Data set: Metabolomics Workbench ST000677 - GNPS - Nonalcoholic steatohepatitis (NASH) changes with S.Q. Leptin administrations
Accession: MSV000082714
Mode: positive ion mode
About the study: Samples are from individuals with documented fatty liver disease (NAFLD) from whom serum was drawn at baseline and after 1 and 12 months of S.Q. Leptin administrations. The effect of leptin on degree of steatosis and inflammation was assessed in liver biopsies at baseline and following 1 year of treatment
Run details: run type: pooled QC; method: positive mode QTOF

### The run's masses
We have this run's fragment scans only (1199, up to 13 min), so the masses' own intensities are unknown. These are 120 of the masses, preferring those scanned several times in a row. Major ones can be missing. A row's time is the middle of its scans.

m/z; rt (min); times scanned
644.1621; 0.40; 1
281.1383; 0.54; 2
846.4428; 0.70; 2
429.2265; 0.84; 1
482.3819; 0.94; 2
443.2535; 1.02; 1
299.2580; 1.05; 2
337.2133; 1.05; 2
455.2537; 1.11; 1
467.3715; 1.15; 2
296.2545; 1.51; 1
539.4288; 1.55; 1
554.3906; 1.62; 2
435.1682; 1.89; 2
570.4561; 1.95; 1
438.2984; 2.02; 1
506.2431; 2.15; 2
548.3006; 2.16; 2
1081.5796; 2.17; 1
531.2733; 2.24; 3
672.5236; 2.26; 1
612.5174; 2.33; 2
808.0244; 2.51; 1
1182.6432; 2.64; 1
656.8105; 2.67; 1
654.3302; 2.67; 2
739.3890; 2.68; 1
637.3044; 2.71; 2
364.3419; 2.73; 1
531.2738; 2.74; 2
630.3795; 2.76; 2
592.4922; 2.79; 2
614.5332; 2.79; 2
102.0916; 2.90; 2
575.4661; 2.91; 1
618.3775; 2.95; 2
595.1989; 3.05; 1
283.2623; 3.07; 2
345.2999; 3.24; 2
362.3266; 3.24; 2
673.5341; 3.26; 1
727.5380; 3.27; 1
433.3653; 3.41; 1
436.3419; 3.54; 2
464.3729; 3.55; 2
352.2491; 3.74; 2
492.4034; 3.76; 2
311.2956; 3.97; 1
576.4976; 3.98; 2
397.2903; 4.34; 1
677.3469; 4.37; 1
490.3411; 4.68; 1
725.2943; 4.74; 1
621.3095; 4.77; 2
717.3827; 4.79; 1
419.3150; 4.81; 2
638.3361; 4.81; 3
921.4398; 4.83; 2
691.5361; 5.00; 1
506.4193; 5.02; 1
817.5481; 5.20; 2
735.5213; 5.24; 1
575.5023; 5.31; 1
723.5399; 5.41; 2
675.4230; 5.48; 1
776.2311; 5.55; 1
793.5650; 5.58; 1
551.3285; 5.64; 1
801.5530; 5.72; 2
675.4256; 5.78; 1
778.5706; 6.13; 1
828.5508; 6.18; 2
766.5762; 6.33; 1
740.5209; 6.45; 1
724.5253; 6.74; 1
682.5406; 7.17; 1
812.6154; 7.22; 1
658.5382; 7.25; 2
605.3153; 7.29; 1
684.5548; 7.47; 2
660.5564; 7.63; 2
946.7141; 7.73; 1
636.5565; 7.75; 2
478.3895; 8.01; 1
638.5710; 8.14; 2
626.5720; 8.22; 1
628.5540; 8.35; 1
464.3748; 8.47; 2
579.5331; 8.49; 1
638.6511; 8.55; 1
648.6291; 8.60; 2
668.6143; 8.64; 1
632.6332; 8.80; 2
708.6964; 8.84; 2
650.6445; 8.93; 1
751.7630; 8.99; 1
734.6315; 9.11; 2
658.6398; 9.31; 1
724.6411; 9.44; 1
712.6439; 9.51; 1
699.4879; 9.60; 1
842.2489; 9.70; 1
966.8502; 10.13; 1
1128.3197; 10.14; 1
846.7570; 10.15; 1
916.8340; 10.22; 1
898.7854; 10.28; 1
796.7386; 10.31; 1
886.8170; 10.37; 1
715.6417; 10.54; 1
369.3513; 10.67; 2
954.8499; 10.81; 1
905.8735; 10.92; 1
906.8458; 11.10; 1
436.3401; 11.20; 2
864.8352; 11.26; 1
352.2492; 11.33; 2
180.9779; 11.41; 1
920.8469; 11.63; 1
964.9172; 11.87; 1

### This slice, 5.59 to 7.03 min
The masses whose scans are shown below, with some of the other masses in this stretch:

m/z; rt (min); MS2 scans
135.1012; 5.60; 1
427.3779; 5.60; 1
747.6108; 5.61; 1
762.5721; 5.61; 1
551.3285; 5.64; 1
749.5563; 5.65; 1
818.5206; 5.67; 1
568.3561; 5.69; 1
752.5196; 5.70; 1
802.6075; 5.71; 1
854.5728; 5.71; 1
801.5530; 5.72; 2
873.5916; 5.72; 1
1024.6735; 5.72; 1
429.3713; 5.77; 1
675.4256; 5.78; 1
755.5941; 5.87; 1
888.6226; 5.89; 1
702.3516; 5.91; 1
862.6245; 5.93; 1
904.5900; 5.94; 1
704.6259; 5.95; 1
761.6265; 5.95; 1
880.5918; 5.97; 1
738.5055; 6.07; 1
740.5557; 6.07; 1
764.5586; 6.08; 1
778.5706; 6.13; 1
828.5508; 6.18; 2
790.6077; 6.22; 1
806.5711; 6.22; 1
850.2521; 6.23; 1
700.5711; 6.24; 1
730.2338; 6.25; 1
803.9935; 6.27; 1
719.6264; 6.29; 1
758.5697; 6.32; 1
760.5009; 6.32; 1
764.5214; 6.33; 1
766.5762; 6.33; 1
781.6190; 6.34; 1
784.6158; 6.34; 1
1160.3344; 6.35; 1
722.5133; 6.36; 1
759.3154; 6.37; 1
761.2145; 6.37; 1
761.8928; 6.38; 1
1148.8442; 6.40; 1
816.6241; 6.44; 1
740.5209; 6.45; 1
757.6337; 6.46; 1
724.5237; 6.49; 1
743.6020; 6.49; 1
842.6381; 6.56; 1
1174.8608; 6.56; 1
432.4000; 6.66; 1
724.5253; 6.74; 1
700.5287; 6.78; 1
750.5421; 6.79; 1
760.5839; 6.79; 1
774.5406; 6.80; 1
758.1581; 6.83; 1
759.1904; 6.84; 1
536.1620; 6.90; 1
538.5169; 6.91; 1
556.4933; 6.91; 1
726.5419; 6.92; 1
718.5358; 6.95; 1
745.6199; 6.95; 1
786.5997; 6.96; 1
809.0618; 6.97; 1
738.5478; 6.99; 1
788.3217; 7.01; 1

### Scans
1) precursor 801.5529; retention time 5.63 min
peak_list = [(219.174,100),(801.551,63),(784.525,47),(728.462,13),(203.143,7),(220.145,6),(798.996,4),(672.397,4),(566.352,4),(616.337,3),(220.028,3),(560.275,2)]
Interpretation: [M+NH4]+ of C48H69N3O6; best candidate, uncertain: Irganox 3114, CC(C)(C)c1cc(Cn2c(=O)n(Cc3cc(C(C)(C)C)c(O)c(C(C)(C)C)c3)c(=O)n(Cc3cc(C(C)(C)C)c(O)c(C(C)(C)C)c3)c2=O)cc(C(C)(C)C)c1O. (p = 0.66). Class: Benzene and substituted derivatives.
Ranked candidates for C48H69N3O6 [M+NH4]+: Irganox 3114, CC(C)(C)c1cc(Cn2c(=O)n(Cc3cc(C(C)(C)C)c(O)c(C(C)(C)C)c3)c(=O)n(Cc3cc(C(C)(C)C)c(O)c(C(C)(C)C)c3)c2=O)cc(C(C)(C)C)c1O, p=0.66; none of these, p=0.34
Fragment ions: 801.551 = C48H73N4O6+ precursor; 784.525 = C48H70N3O6+ (NH3 lost); 728.462 = C44H62N3O6+ (C4H11N lost); 220.145 = C12H18N3O+; 219.174 = C15H23O+; 203.143 = C14H19O+

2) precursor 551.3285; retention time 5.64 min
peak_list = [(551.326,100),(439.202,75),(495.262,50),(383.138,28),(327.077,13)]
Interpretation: [M+H]+ of C34H47O4P; best candidate, uncertain: bis(2,4-ditert-butylphenyl) phenyl phosphate, CC(C)(C)c1ccc(OP(=O)(Oc2ccccc2)Oc2ccc(C(C)(C)C)cc2C(C)(C)C)c(C(C)(C)C)c1. (p = 0.55). Class: Organic phosphoric acids and derivatives.
Ranked candidates for C34H47O4P [M+H]+: bis(2,4-ditert-butylphenyl) phenyl phosphate, CC(C)(C)c1ccc(OP(=O)(Oc2ccccc2)Oc2ccc(C(C)(C)C)cc2C(C)(C)C)c(C(C)(C)C)c1, p=0.55; none of these, p=0.45
Fragment ions: 551.326 = C34H48O4P+ precursor; 495.262 = C30H40O4P+ (C4H8 lost); 439.202 = C26H32O4P+ (C8H16 lost); 383.138 = C22H24O4P+ (C12H24 lost); 327.077 = C18H16O4P+

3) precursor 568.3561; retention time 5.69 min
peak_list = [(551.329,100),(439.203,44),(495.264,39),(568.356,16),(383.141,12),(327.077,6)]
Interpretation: Elutes with scan 2, and together they fit one molecule, C34H47O4P, as [M+H]+ there and [M+NH4]+ here. That would make the ion C34H51NO4P+.
Ranked candidates for C34H47O4P [M+NH4]+: bis(2,4-ditert-butylphenyl) phenyl phosphate, CC(C)(C)c1ccc(OP(=O)(Oc2ccccc2)Oc2ccc(C(C)(C)C)cc2C(C)(C)C)c(C(C)(C)C)c1, p=0.22; CC(C)(C)c1ccc(OP(=O)(Oc2ccc(C(C)(C)C)cc2)Oc2ccc(C(C)(C)C)cc2C(C)(C)C)cc1 (in silico), p=0.12; none of these, p=0.66
Fragment ions: 568.356 = C34H51NO4P+ precursor; 551.329 = C34H48O4P+ (NH3 lost); 495.264 = C30H40O4P+ (C4H11N lost); 439.203 = C26H32O4P+ (C8H19N lost); 383.141 = C22H24O4P+ (C12H27N lost); 327.077 = C18H16O4P+

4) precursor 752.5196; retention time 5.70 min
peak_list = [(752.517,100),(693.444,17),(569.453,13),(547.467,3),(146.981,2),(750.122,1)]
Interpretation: C40H76NNaO8P+; most likely C40H76NO8P as [M+Na]+. No structure assigned. (p = 0.98). Class: Glycerophospholipids.
Fragment ions: 752.517 = C40H76NNaO8P+ precursor; 693.444 = C37H67NaO8P+ (C3H9N lost); 547.467 = C33H64NaO4+; 146.981 = C2H5NaO4P+

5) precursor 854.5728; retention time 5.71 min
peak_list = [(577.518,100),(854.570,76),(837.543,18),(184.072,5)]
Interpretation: A weak lead: PI 34:1, C43H81O13P, [M+NH4]+. (p = 0.58).
Fragment ions: 854.570 = C43H85NO13P+ precursor; 837.543 = C43H82O13P+ (NH3 lost); 577.518 = C37H69O4+; 184.072 = C5H15NO4P+

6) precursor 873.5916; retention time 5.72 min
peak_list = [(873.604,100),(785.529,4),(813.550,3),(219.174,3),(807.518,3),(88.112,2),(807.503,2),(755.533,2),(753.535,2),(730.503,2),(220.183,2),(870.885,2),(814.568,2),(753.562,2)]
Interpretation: Fragments with one fitting formula: 88.112 C5H14N+. No confident formula. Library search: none.

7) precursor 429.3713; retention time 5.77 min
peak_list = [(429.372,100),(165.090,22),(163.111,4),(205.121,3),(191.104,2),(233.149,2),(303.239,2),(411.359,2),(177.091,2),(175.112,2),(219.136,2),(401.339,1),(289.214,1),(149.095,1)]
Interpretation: Ion formula C29H49O2+; adduct and structure open. (p = 0.99). Class: Prenol lipids.
Ranked candidates: Cc1c(C)c2c(c(C)c1O)C=CC(C)(CCCC(C)CCCC(C)CCCC(C)C)O2 as [M+H]+, p=0.12; Tocopherylquinone, CC1=C(C)C(=O)C(CCC(C)(O)CCCC(C)CCCC(C)CCCC(C)C)=C(C)C1=O as [M+H-H2O]+, p=0.09; Cc1c(C)c2c(c(C)c1O)CCC(C)(CCCC(C)CCCC(C)CCCC(C)(C)O)O2 as [M+H-H2O]+, p=0.04; 13-hydroxy-alpha-tocopherol, Cc1c(C)c2c(c(C)c1O)CCC(C)(CCCC(C)CCCC(C)CCCC(C)CO)O2 as [M+H-H2O]+, p=0.03; none of these, p=0.72
Fragment ions: 429.372 = C29H49O2+ precursor; 411.359 = C29H47O+ (H2O lost); 401.339 = C27H45O2+ (C2H4 lost); 205.121 = C13H17O2+; 177.091 = C11H13O2+; 175.112 = C12H15O+; 165.090 = C10H13O2+; 163.111 = C11H15O+; 149.095 = C10H13O+

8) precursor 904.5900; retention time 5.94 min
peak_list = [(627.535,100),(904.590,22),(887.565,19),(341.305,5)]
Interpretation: C47H87NO13P+; most likely C47H83O13P as [M+NH4]+. No structure assigned. (p = 0.99). Class: Glycerophospholipids.
Fragment ions: 904.590 = C47H87NO13P+ precursor; 887.565 = C47H84O13P+ (NH3 lost); 627.535 = C41H71O4+; 341.305 = C21H41O3+

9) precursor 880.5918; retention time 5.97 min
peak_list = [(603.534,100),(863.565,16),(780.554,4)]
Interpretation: Fragments are those of a phosphatidylinositol. Mass fits PI 36:2, C45H83O13P, as [M+NH4]+.
Fragment ions: 863.565 = C45H84O13P+ (NH3 lost); 603.534 = C39H71O4+

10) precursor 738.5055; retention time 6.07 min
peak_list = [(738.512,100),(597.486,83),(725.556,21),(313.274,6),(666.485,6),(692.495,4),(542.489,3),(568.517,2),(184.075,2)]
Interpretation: PE 36:5, C41H72NO8P, [M+H]+; phosphatidylethanolamine by its class-specific fragments.
Fragment ions: 738.512 = C41H73NO8P+ precursor; 666.485 = C38H69NO6P+ (C3H4O2 lost); 313.274 = C19H37O3+

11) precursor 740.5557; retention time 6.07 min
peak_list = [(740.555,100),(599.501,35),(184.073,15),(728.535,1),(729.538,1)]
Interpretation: Ion formula C42H79NO7P+; adduct and structure open. (p = 0.91).
Fragment ions: 740.555 = C42H79NO7P+ precursor; 599.501 = C39H67O4+; 184.073 = C5H15NO4P+

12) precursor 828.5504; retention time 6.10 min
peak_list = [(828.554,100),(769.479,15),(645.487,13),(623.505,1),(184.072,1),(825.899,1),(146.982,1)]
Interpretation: C46H80NNaO8P+; most likely C46H80NO8P as [M+Na]+. No structure assigned. (p = 0.92). Class: Glycerophospholipids.
Fragment ions: 828.554 = C46H80NNaO8P+ precursor; 769.479 = C43H71NaO8P+ (C3H9N lost)

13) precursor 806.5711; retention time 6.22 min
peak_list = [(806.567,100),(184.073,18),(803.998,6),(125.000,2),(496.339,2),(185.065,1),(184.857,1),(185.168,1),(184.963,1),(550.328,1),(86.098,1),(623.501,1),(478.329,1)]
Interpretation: Comes out with scan 12, and the two masses fit one molecule, C46H80NO8P, as [M+Na]+ there and [M+H]+ here. Lipid: PC 38:6 (C46H80NO8P, [M+H]+).
Fragment ions: 806.567 = C46H81NO8P+ precursor; 550.328 = C30H49NO6P+; 184.073 = C5H15NO4P+; 125.000 = C2H6O4P+

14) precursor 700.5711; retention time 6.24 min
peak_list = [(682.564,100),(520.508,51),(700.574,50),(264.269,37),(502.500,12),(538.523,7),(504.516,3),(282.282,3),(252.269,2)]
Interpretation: Lipid: HexCer 18:1;O2/16:0 (C40H77NO8, [M+H]+).
Fragment ions: 700.574 = C40H78NO8+ precursor; 682.564 = C40H76NO7+ (H2O lost); 520.508 = C34H66NO2+ (C6H12O6 lost); 502.500 = C34H64NO+ (C6H14O7 lost); 264.269 = C18H34N+

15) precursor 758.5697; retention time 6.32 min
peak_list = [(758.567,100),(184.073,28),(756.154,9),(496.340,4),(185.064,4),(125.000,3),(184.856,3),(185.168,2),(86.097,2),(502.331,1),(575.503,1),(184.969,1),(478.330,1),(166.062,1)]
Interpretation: Level 3: PC 34:2 | C42H80NO8P | [M+H]+.
Fragment ions: 758.567 = C42H81NO8P+ precursor; 575.503 = C37H67O4+ (C5H14NO4P lost); 502.331 = C26H49NO6P+; 496.340 = C24H51NO7P+; 184.073 = C5H15NO4P+; 125.000 = C2H6O4P+; 86.097 = C5H12N+

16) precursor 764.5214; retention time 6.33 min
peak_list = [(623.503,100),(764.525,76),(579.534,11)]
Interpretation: Ion formula C43H75NO8P+; adduct and structure open. (p = 0.98). Class: Glycerophospholipids.
Fragment ions: 764.525 = C43H75NO8P+ precursor; 623.503 = C41H67O4+ (C2H8NO4P lost); 579.534 = C37H71O4+ (C6H4NO4P lost)

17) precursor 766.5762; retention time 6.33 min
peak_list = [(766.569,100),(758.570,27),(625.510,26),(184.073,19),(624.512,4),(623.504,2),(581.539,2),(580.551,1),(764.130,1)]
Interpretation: Level 3: PC O-36:5 | C44H80NO7P | [M+H]+. Sum composition; the individual chains are not resolved.
Fragment ions: 766.569 = C44H81NO7P+ precursor; 624.512 = C37H71NO4P+ (C7H10O3 lost); 184.073 = C5H15NO4P+

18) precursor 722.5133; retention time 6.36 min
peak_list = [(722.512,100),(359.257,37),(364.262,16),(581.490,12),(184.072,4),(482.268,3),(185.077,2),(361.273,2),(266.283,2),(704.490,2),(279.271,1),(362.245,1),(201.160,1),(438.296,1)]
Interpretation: Ion formula C41H73NO7P+; adduct and structure open. (p = 1.00). Class: Glycerophospholipids.
Fragment ions: 722.512 = C41H73NO7P+ precursor; 482.268 = C25H41NO6P+; 361.273 = C23H37O3+; 359.257 = C23H35O3+; 266.283 = C18H36N+; 184.072 = C5H15NO4P+

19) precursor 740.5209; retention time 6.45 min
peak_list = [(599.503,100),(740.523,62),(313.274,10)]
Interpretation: Ion formula C41H75NO8P+; adduct and structure open. (p = 1.00). Class: Glycerophospholipids.
Fragment ions: 740.523 = C41H75NO8P+ precursor; 599.503 = C39H67O4+ (C2H8NO4P lost); 313.274 = C19H37O3+

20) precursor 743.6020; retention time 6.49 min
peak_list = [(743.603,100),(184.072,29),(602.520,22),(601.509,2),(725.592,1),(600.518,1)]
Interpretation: Fragments are those of a sphingomyelin. Mass fits SM 37:2;O2, C42H83N2O6P, as [M+H]+.
Fragment ions: 743.603 = C42H84N2O6P+ precursor; 184.072 = C5H15NO4P+

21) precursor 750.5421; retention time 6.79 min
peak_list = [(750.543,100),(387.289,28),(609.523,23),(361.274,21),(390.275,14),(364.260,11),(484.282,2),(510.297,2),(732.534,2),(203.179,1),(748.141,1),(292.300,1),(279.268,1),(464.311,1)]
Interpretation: C43H77NO7P+; most likely C43H76NO7P as [M+H]+. No structure assigned. (p = 0.99). Class: Glycerophospholipids.
Fragment ions: 750.543 = C43H77NO7P+ precursor; 732.534 = C43H75NO6P+ (H2O lost); 609.523 = C41H69O3+ (C2H8NO4P lost); 510.297 = C27H45NO6P+; 484.282 = C25H43NO6P+; 390.275 = C20H41NO4P+; 387.289 = C25H39O3+; 364.260 = C18H39NO4P+; 361.274 = C23H37O3+

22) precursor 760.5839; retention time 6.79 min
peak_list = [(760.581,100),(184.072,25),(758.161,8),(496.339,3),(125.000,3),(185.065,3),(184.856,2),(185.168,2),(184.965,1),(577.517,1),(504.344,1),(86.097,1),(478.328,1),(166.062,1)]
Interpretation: PC 34:1, C42H82NO8P, [M+H]+; phosphatidylcholine by its class-specific fragments.
Fragment ions: 760.581 = C42H83NO8P+ precursor; 577.517 = C37H69O4+ (C5H14NO4P lost); 504.344 = C26H51NO6P+; 496.339 = C24H51NO7P+; 184.072 = C5H15NO4P+; 125.000 = C2H6O4P+; 86.097 = C5H12N+

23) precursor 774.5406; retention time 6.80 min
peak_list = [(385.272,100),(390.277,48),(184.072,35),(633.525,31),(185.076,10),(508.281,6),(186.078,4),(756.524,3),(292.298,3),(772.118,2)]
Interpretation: Ion formula C45H77NO7P+; adduct and structure open. (p = 1.00). Class: Glycerophospholipids.
Fragment ions: 633.525 = C43H69O3+ (C2H8NO4P lost); 508.281 = C27H43NO6P+; 184.072 = C5H15NO4P+

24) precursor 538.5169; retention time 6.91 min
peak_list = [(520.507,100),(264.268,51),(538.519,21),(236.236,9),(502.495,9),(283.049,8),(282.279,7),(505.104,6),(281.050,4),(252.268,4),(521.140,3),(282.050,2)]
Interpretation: ceramide; Cer 18:1;O2/16:0; C34H67NO3; [M+H]+.
Fragment ions: 538.519 = C34H68NO3+ precursor; 520.507 = C34H66NO2+ (H2O lost); 502.495 = C34H64NO+ (2 H2O lost); 282.279 = C18H36NO+; 264.268 = C18H34N+; 252.268 = C17H34N+; 236.236 = C16H30N+

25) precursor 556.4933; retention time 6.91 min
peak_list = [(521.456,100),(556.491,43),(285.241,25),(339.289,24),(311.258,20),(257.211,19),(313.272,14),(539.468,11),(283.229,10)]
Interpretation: DG 30:1, C33H62O5, [M+NH4]+; diacylglycerol by its class-specific fragments.
Fragment ions: 556.491 = C33H66NO5+ precursor; 539.468 = C33H63O5+ (NH3 lost); 521.456 = C33H61O4+ (H2O + NH3 lost); 339.289 = C21H39O3+; 313.272 = C19H37O3+; 311.258 = C19H35O3+; 285.241 = C17H33O3+; 257.211 = C15H29O3+

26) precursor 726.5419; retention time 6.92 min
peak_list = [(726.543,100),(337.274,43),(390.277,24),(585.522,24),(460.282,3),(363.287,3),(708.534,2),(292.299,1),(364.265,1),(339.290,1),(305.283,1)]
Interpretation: Lipid PE O-36:4 (C41H76NO7P, [M+H]+); chains and positions are not fixed. (p = 0.99).
Fragment ions: 726.543 = C41H77NO7P+ precursor; 708.534 = C41H75NO6P+ (H2O lost); 585.522 = C39H69O3+ (C2H8NO4P lost); 460.282 = C23H43NO6P+; 363.287 = C23H39O3+; 337.274 = C21H37O3+

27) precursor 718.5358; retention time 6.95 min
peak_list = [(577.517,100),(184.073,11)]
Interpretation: Ion formula C39H77NO8P+; adduct and structure open. (p = 0.98). Class: Glycerophospholipids.
Fragment ions: 577.517 = C37H69O4+ (C2H8NO4P lost); 184.073 = C5H15NO4P+

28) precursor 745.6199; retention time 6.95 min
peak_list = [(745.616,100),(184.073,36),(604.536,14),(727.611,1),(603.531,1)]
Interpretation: SM 37:1;O2, C42H85N2O6P, [M+H]+; sphingomyelin by its class-specific fragments.
Fragment ions: 745.616 = C42H86N2O6P+ precursor; 184.073 = C5H15NO4P+

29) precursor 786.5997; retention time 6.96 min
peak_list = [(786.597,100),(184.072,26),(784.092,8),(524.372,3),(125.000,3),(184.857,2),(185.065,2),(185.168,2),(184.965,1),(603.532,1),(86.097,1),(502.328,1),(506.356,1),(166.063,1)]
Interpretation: PC 36:2, C44H84NO8P, [M+H]+; phosphatidylcholine by its class-specific fragments.
Fragment ions: 786.597 = C44H85NO8P+ precursor; 603.532 = C39H71O4+ (C5H14NO4P lost); 524.372 = C26H55NO7P+; 502.328 = C26H49NO6P+; 184.072 = C5H15NO4P+; 125.000 = C2H6O4P+; 86.097 = C5H12N+

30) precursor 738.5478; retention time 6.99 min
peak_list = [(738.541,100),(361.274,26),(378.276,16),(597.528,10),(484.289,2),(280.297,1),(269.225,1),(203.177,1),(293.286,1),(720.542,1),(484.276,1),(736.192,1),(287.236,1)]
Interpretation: C42H77NO7P+; most likely C42H76NO7P as [M+H]+. No structure assigned. (p = 0.99). Class: Glycerophospholipids.
Fragment ions: 738.541 = C42H77NO7P+ precursor; 378.276 = C19H41NO4P+; 361.274 = C23H37O3+; 269.225 = C20H29+

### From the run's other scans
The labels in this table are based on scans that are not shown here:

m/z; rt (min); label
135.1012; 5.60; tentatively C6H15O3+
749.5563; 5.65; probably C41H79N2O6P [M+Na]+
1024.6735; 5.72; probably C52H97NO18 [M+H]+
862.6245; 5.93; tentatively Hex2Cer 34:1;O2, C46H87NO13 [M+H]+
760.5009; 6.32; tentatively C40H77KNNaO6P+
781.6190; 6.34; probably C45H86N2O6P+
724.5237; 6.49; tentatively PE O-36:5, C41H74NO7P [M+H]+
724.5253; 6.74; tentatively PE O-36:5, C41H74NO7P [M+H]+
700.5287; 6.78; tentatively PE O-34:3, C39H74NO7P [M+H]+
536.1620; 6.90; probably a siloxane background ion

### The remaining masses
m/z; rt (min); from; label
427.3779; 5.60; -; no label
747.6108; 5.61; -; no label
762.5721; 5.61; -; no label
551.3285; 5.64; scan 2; tentatively bis(2,4-ditert-butylphenyl) phenyl phosphate, C34H47O4P [M+H]+, usually a lab contaminant
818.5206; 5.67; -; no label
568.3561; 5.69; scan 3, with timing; probably [M+NH4]+ of the molecule that gives 551.3285 (tentatively bis(2,4-ditert-butylphenyl) phenyl phosphate), usually a lab contaminant
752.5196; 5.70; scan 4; probably C40H76NO8P [M+Na]+
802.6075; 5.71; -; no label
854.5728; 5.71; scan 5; tentatively PI 34:1, C43H81O13P [M+NH4]+
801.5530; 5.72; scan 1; tentatively Irganox 3114, C48H69N3O6 [M+NH4]+, usually a lab contaminant
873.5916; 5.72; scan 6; no label
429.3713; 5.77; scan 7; C29H49O2+
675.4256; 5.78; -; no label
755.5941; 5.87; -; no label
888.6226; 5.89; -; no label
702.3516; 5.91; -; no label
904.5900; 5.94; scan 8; probably C47H83O13P [M+NH4]+
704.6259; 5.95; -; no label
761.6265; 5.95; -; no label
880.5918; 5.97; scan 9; PI 36:2, C45H83O13P [M+NH4]+
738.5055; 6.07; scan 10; PE 36:5, C41H72NO8P [M+H]+
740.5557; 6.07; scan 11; C42H79NO7P+
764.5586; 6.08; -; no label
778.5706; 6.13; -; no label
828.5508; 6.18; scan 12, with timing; probably [M+Na]+ of the molecule that gives 806.5711 (PC 38:6)
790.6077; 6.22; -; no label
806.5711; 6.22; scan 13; PC 38:6, C46H80NO8P [M+H]+
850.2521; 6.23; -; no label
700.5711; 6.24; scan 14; HexCer 18:1;O2/16:0, C40H77NO8 [M+H]+
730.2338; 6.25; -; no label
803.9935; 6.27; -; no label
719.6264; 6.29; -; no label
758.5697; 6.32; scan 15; PC 34:2, C42H80NO8P [M+H]+
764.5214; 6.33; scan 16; C43H75NO8P+
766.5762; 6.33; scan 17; PC O-36:5, C44H80NO7P [M+H]+
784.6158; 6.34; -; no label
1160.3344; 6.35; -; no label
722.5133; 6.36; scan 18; C41H73NO7P+
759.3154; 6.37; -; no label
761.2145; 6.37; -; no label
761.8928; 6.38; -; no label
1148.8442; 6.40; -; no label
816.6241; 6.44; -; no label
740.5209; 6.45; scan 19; C41H75NO8P+
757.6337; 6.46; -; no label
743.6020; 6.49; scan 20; SM 37:2;O2, C42H83N2O6P [M+H]+
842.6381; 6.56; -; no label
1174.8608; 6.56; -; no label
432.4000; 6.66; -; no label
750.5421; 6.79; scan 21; probably C43H76NO7P [M+H]+
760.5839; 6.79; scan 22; PC 34:1, C42H82NO8P [M+H]+
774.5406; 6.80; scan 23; C45H77NO7P+
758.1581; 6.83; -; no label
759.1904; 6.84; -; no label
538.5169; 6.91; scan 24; Cer 18:1;O2/16:0, C34H67NO3 [M+H]+
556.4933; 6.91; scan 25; DG 30:1, C33H62O5 [M+NH4]+
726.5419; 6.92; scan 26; PE O-36:4, C41H76NO7P [M+H]+
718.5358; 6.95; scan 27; C39H77NO8P+
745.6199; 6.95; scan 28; SM 37:1;O2, C42H85N2O6P [M+H]+
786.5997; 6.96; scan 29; PC 36:2, C44H84NO8P [M+H]+
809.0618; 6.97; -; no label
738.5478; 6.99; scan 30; probably C42H76NO7P [M+H]+
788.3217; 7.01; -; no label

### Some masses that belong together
- At 5.64 min, 2 masses probably come from one molecule, tentatively bis(2,4-ditert-butylphenyl) phenyl phosphate (C34H47O4P), usually a lab contaminant: 551.3285 [M+H]+ and 568.3561 [M+NH4]+.
- At 6.22 min, 2 masses probably come from one molecule, PC 38:6 (C46H80NO8P): 806.5711 [M+H]+ and 828.5508 [M+Na]+.